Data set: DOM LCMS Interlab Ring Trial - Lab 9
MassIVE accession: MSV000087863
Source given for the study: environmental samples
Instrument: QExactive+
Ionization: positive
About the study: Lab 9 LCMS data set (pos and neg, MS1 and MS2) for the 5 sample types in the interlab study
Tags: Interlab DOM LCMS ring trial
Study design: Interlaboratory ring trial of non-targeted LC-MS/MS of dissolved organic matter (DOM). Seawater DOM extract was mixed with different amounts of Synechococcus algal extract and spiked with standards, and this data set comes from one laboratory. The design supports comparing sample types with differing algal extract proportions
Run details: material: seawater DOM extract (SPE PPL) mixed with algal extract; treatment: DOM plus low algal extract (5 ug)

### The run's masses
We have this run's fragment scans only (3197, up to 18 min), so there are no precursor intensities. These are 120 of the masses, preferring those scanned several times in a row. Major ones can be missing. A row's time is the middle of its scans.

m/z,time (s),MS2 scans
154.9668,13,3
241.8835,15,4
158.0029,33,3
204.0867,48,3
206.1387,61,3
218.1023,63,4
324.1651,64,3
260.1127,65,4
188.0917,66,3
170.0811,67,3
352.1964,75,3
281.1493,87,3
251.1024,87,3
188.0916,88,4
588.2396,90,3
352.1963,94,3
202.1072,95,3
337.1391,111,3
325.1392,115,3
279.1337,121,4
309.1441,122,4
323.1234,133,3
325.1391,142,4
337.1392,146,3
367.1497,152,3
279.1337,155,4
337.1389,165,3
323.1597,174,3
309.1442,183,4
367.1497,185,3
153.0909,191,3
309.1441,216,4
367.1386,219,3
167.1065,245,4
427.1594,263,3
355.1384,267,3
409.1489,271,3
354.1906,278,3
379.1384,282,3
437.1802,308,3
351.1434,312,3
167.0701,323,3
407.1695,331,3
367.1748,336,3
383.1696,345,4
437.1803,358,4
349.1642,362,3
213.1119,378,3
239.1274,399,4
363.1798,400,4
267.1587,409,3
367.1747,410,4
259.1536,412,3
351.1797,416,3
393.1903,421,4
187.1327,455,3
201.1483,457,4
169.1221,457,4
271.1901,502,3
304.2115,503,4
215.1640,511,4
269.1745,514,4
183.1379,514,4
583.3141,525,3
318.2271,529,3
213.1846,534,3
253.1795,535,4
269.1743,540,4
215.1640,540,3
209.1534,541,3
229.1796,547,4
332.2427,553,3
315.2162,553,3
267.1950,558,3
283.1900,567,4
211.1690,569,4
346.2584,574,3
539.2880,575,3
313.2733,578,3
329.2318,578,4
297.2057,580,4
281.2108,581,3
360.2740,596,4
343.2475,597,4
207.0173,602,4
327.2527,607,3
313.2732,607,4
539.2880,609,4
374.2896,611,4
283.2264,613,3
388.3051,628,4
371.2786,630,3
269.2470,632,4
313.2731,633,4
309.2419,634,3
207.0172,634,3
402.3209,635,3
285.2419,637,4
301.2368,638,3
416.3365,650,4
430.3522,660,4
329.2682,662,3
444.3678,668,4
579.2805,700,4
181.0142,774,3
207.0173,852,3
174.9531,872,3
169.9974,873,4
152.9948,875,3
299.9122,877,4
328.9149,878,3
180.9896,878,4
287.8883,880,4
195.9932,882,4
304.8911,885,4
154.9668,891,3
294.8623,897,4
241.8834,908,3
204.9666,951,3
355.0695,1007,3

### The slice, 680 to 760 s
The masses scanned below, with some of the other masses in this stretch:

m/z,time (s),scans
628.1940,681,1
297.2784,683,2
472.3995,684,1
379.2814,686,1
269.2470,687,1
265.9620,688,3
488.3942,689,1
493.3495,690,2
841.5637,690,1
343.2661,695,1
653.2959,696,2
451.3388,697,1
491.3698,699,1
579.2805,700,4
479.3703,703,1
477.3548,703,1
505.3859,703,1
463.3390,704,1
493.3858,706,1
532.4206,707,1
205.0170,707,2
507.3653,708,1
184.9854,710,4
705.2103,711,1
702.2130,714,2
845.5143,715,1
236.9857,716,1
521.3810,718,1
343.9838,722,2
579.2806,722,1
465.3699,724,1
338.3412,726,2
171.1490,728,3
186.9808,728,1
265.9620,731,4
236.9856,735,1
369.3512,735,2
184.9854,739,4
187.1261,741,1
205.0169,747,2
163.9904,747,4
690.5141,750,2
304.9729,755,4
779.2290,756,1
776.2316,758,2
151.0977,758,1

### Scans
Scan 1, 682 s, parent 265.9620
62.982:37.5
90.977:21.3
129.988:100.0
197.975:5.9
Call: Likely inorganic or metal-containing ion.

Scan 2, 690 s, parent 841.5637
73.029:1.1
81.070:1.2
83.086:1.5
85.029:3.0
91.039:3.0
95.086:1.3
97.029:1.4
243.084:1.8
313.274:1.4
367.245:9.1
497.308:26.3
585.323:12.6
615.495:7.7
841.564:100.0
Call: C44H82NaO13+; most likely C44H82O13 as [M+Na]+. No structure assigned.

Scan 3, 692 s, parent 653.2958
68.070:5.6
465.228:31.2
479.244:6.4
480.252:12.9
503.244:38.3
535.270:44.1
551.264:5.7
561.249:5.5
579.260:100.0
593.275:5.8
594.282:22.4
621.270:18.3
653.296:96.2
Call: C37H41N4O7+; most likely C37H40N4O7 as [M+H]+. No structure assigned.

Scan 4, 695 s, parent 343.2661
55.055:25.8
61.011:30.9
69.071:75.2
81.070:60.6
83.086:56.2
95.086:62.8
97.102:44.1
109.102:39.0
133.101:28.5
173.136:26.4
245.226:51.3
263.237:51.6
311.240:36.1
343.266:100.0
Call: Best ion formula, uncertain: C20H39O2S+.
Assigned peaks:
- 55.055 C4H7+
- 61.011 C2H5S+
- 69.071 C5H9+
- 81.070 C6H9+
- 83.086 C6H11+
- 95.086 C7H11+
- 97.102 C7H13+
- 109.102 C8H13+
- 133.101 C10H13+
- 173.136 C10H21S+
- 245.226 C18H29+
- 263.237 C18H31O+
- 343.266 C20H39O2S+ (precursor)

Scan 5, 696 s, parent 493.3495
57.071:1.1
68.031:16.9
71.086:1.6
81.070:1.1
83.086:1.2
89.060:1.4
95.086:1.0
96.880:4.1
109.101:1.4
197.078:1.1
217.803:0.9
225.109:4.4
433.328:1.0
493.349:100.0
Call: Best ion formula, uncertain: C27H50NaO6+. Another ion of the same compound would help confirm this.

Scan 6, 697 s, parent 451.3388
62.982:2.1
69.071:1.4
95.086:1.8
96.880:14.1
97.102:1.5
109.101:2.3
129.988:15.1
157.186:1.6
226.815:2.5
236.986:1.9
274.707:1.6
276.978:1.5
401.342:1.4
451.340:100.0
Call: Small ions: 109.101 C8H13+, 97.102 C7H13+, 95.086 C7H11+, 69.071 C5H9+. Formula: undetermined. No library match.

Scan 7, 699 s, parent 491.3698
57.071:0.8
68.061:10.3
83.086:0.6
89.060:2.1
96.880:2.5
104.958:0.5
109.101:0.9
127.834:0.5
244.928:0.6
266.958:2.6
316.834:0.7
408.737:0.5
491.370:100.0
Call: Small ions: 109.101 C8H13+, 89.060 C4H9O2+, 83.086 C6H11+. Possible markers: 89.060 (polyethylene glycol unit). Formula: undetermined. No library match.

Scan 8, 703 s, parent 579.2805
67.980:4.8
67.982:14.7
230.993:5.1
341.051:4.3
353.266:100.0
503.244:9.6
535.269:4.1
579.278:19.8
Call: Ion formula C25H48NaO11S+; adduct and structure open.

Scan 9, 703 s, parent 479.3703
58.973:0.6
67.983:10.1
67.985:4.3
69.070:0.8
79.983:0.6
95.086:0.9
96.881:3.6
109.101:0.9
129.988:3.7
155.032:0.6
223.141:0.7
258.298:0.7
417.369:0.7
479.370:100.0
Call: Small ions: 109.101 C8H13+, 95.086 C7H11+, 69.070 C5H9+. Formula: undetermined. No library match.

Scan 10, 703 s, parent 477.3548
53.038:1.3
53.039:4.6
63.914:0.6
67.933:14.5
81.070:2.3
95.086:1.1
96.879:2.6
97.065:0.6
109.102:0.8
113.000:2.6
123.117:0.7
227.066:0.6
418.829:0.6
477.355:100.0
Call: Small ions: 109.102 C8H13+, 95.086 C7H11+, 81.070 C6H9+. Formula: undetermined. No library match.

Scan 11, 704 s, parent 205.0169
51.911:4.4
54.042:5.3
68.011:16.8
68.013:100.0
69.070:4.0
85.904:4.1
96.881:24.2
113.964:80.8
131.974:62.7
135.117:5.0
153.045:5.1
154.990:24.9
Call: Likely inorganic or metal-containing ion. This scan alone may not settle the call.

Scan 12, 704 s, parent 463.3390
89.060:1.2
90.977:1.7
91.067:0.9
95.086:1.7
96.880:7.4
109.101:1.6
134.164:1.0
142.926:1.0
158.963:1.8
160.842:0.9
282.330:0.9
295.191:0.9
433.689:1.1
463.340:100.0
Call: Small ions: 109.101 C8H13+, 95.086 C7H11+, 89.060 C4H9O2+. Possible markers: 89.060 (polyethylene glycol unit). Formula: undetermined. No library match.

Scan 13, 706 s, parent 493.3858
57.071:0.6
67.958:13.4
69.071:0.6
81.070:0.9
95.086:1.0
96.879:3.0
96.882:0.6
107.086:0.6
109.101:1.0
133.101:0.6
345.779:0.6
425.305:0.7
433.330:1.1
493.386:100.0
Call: Small ions: 109.101 C8H13+, 95.086 C7H11+, 81.070 C6H9+. Formula: undetermined. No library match.

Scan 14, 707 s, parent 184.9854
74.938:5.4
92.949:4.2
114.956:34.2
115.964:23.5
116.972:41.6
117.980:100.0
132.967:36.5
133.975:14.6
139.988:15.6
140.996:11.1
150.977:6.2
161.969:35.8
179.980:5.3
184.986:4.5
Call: Likely inorganic or metal-containing ion.

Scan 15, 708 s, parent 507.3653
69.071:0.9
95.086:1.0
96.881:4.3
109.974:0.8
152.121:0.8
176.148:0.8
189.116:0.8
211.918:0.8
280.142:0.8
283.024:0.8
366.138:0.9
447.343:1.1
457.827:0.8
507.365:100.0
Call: Best ion formula, uncertain: C28H52NaO6+.

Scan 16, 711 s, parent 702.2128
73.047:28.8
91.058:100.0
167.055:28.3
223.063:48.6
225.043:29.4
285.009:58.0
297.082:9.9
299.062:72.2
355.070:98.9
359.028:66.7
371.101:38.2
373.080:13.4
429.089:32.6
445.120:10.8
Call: Likely siloxane background ion.

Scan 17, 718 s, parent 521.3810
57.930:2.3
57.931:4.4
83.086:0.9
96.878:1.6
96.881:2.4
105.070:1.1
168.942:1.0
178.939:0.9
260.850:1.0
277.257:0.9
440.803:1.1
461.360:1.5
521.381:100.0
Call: Best ion formula, uncertain: C29H54NaO6+. Another ion of the same compound would help confirm this.

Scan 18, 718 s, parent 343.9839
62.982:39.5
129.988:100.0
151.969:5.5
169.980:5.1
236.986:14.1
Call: Likely inorganic or metal-containing ion.

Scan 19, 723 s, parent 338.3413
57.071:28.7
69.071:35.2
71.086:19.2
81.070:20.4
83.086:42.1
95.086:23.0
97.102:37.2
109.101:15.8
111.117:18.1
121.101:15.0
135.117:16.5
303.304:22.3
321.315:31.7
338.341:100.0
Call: C22H44NO+; most likely C22H43NO as [M+H]+. No structure assigned. Class: Fatty Acyls.
Assigned peaks:
- 57.071 C4H9+
- 69.071 C5H9+
- 71.086 C5H11+
- 81.070 C6H9+
- 83.086 C6H11+
- 95.086 C7H11+
- 97.102 C7H13+
- 109.101 C8H13+
- 111.117 C8H15+
- 121.101 C9H13+
- 135.117 C10H15+
- 303.304 C22H39+ loss of H2O + NH3
- 338.341 C22H44NO+ (precursor)

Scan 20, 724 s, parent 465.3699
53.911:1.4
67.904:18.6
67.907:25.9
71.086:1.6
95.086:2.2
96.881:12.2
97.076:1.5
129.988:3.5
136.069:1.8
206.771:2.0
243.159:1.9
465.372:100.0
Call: Small ions: 97.076 C5H9N2+, 95.086 C7H11+, 71.086 C5H11+. Formula: undetermined. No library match.

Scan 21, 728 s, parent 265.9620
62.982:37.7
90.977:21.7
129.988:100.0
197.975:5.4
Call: Likely inorganic or metal-containing ion.

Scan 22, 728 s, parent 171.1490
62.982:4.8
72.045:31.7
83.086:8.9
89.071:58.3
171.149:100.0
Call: C9H19N2O+; most likely C9H18N2O as [M+H]+. No structure assigned.
Assigned peaks:
- 72.045 C3H6NO+ loss of C6H13N
- 83.086 C6H11+ loss of C3H8N2O
- 89.071 C3H9N2O+ loss of C6H10
- 171.149 C9H19N2O+ (precursor)
Ranked candidates for C9H18N2O [M+H]+:
- 3-Cyclohexyl-1,1-dimethylurea, CN(C)C(=O)NC1CCCCC1 (0.28)
- something else (0.72)

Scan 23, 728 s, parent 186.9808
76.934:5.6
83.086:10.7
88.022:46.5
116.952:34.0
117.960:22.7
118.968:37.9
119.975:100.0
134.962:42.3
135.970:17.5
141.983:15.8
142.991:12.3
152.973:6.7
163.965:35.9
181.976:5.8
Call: Likely inorganic or metal-containing ion.

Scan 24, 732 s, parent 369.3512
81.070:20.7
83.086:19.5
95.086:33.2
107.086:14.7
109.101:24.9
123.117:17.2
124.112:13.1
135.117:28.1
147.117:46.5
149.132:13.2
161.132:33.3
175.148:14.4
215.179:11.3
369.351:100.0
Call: [M+H-2H2O]+ of C27H48O2; a weak lead is 5-beta-cholestan-3-beta,6-beta-diol, CC(C)CCCC(C)C1CCC2C3CC(O)C4CC(O)CCC4(C)C3CCC12C or something close to it. Class: Steroids and steroid derivatives.
Assigned peaks:
- 81.070 C6H9+
- 83.086 C6H11+
- 95.086 C7H11+
- 107.086 C8H11+
- 109.101 C8H13+
- 123.117 C9H15+
- 135.117 C10H15+
- 147.117 C11H15+
- 149.132 C11H17+
- 161.132 C12H17+
- 175.148 C13H19+
- 369.351 C27H45+ (precursor)

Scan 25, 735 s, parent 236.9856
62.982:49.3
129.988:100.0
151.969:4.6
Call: Likely inorganic or metal-containing ion.

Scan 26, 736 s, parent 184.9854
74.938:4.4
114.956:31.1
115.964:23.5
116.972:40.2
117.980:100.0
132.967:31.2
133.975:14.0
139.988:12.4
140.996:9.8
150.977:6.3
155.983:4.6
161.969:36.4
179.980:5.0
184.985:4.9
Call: Likely inorganic or metal-containing ion.

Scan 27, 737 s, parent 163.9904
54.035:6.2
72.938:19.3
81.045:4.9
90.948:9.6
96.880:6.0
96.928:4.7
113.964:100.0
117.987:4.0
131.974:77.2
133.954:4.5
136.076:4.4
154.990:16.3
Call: Likely inorganic or metal-containing ion.

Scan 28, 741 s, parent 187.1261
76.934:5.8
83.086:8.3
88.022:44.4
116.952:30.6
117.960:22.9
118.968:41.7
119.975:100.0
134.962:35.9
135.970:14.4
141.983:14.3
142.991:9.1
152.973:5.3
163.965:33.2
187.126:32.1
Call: Best ion formula, uncertain: C9H19N2S+. The call may need more than this one scan. Some main peaks are unassigned, so the spectrum may be mixed.

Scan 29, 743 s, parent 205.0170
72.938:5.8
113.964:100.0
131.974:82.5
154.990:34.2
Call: Likely inorganic or metal-containing ion.

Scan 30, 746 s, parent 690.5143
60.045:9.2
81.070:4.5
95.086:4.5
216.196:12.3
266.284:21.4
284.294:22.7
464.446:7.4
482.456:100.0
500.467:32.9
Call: Ion formula C37H72NO10+; adduct and structure open.

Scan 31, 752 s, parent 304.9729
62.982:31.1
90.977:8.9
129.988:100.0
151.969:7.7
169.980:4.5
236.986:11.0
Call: Likely inorganic or metal-containing ion.

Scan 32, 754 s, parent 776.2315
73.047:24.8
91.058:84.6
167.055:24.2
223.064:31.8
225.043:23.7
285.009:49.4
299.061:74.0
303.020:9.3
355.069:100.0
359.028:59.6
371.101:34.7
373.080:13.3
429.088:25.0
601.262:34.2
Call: Likely siloxane background ion.

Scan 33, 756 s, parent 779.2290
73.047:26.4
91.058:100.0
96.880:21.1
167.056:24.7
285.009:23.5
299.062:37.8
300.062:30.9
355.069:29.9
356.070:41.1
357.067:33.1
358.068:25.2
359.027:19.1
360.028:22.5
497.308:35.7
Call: Formula: undetermined. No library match.

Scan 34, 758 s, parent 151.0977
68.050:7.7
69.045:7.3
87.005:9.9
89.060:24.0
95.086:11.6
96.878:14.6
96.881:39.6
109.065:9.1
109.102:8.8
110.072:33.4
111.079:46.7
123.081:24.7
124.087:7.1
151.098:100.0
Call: Best ion formula, uncertain: C7H11N4+.

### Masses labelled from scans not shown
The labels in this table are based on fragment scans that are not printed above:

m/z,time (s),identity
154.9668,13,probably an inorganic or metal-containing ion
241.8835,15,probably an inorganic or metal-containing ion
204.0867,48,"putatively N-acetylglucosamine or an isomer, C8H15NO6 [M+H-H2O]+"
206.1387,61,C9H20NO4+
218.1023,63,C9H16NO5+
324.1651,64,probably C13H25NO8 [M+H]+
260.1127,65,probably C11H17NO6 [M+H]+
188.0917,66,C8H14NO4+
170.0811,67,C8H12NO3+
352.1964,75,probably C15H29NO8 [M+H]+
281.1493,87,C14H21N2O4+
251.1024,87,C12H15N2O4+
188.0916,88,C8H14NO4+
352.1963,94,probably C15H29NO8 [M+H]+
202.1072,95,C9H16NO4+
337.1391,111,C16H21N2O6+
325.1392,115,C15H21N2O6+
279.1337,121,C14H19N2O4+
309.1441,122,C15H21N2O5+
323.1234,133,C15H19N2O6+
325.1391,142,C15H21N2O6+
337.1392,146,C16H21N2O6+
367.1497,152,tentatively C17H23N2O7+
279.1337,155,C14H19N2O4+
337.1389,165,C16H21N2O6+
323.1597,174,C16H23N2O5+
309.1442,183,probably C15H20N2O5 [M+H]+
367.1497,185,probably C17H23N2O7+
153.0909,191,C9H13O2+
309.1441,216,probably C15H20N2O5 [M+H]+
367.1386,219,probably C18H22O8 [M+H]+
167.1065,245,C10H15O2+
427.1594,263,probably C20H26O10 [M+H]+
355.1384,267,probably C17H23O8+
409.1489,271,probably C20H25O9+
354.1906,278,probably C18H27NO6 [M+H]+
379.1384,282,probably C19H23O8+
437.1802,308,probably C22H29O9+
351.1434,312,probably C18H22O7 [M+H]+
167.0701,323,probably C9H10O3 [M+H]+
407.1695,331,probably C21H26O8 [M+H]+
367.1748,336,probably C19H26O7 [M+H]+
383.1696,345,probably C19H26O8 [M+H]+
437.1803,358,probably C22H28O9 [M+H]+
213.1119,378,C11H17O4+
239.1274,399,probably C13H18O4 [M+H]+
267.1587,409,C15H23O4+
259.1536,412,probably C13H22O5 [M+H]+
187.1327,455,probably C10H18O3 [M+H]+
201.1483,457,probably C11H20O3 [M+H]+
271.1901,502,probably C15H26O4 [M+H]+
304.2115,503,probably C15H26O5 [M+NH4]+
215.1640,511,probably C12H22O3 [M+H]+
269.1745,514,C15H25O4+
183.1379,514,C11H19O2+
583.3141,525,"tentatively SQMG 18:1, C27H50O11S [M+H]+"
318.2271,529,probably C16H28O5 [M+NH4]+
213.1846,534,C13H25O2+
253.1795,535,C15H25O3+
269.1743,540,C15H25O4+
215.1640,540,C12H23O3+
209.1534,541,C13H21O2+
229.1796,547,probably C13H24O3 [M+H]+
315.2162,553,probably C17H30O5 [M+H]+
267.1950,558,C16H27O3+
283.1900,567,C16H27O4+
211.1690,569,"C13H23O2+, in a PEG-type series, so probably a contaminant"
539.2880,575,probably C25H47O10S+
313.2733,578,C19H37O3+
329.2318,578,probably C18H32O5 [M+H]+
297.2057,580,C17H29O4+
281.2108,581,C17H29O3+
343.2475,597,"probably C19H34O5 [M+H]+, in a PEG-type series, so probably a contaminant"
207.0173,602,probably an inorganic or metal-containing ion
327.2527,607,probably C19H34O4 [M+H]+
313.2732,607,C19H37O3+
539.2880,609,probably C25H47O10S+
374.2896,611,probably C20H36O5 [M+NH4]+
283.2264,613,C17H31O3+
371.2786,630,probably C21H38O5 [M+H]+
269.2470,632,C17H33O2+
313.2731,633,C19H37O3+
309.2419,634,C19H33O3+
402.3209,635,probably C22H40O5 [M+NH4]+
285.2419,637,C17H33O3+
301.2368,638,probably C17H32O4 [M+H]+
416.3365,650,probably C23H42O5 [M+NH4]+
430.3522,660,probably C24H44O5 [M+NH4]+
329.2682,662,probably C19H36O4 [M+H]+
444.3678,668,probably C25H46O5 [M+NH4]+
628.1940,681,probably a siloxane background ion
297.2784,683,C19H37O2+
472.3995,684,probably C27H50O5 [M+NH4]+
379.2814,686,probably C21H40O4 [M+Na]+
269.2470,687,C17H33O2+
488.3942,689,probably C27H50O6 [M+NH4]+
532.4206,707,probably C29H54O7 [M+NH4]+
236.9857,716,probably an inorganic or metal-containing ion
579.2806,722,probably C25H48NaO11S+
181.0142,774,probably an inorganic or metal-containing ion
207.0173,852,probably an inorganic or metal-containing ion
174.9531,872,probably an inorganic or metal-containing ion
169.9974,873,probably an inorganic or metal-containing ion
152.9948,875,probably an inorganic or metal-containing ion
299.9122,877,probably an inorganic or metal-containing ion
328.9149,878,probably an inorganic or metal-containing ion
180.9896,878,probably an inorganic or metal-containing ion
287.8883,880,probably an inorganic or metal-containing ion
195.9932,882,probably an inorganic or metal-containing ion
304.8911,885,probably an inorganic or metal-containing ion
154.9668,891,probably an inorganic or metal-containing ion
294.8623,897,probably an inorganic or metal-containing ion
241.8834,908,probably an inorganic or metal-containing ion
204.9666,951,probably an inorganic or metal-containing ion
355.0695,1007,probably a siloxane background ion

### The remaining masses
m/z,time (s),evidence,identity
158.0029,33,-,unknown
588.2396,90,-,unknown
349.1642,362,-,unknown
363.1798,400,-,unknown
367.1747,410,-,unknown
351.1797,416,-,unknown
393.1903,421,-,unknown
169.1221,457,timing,probably [M+H-H2O]+ of the molecule that gives 187.1327 (C10H18O3)
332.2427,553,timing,probably [M+NH4]+ of the molecule that gives 315.2162 (C17H30O5)
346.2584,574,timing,probably [M+NH4]+ of the molecule that gives 329.2318 (C18H32O5)
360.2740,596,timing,"probably [M+NH4]+ of the molecule that gives 343.2475 (C19H34O5), in a PEG-type series, so probably a contaminant"
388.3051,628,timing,probably [M+NH4]+ of the molecule that gives 371.2786 (C21H38O5)
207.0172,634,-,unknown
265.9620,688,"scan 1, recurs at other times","probably an inorganic or metal-containing ion (perhaps background, or a peak's tail)"
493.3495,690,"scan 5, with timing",probably [M+Na]+ of the molecule that gives 488.3942 (C27H50O6)
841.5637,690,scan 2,probably C44H82O13 [M+Na]+
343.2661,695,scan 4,tentatively C20H39O2S+
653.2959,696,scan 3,probably C37H40N4O7 [M+H]+
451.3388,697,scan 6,unknown
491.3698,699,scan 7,unknown
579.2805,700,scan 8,probably C25H48NaO11S+
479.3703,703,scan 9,unknown
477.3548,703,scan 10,unknown
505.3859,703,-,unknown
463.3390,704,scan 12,unknown
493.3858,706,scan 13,unknown
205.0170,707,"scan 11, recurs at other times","probably an inorganic or metal-containing ion (perhaps background, or a peak's tail)"
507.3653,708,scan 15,tentatively C28H52NaO6+
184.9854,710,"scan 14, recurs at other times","probably an inorganic or metal-containing ion (perhaps background, or a peak's tail)"
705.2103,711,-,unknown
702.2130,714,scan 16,probably a siloxane background ion
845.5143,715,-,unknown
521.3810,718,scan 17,tentatively C29H54NaO6+
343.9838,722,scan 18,probably an inorganic or metal-containing ion
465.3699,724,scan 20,unknown
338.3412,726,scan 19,probably C22H43NO [M+H]+
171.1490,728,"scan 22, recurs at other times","probably C9H18N2O [M+H]+ (perhaps background, or a peak's tail)"
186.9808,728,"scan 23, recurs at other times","probably an inorganic or metal-containing ion (perhaps background, or a peak's tail)"
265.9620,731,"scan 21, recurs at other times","probably an inorganic or metal-containing ion (perhaps background, or a peak's tail)"
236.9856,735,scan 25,probably an inorganic or metal-containing ion
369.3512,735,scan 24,"tentatively 5-beta-cholestan-3-beta,6-beta-diol or an isomer, C27H48O2 [M+H-2H2O]+"
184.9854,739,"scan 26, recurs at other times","probably an inorganic or metal-containing ion (perhaps background, or a peak's tail)"
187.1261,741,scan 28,tentatively C9H19N2S+ (the spectrum may be mixed)
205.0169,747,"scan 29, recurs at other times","probably an inorganic or metal-containing ion (perhaps background, or a peak's tail)"
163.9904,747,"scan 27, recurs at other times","probably an inorganic or metal-containing ion (perhaps background, or a peak's tail)"
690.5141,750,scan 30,probably C37H72NO10+
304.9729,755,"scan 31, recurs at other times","probably an inorganic or metal-containing ion (perhaps background, or a peak's tail)"
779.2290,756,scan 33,unknown
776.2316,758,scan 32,probably a siloxane background ion
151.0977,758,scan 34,tentatively C7H11N4+

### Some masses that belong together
- At 455 s, 2 masses probably come from one molecule, C10H18O3: 187.1327 [M+H]+ and 169.1221 [M+H-H2O]+.
- At 553 s, 2 masses probably come from one molecule, C17H30O5: 315.2162 [M+H]+ and 332.2427 [M+NH4]+.
- At 578 s, 2 masses probably come from one molecule, C18H32O5: 329.2318 [M+H]+ and 346.2584 [M+NH4]+.
- At 597 s, 2 masses probably come from one molecule, C19H34O5, in a PEG-type series, so probably a contaminant: 343.2475 [M+H]+ and 360.2740 [M+NH4]+.
- At 630 s, 2 masses probably come from one molecule, C21H38O5: 371.2786 [M+H]+ and 388.3051 [M+NH4]+.
- At 689 s, 2 masses probably come from one molecule, C27H50O6: 488.3942 [M+NH4]+ and 493.3495 [M+Na]+.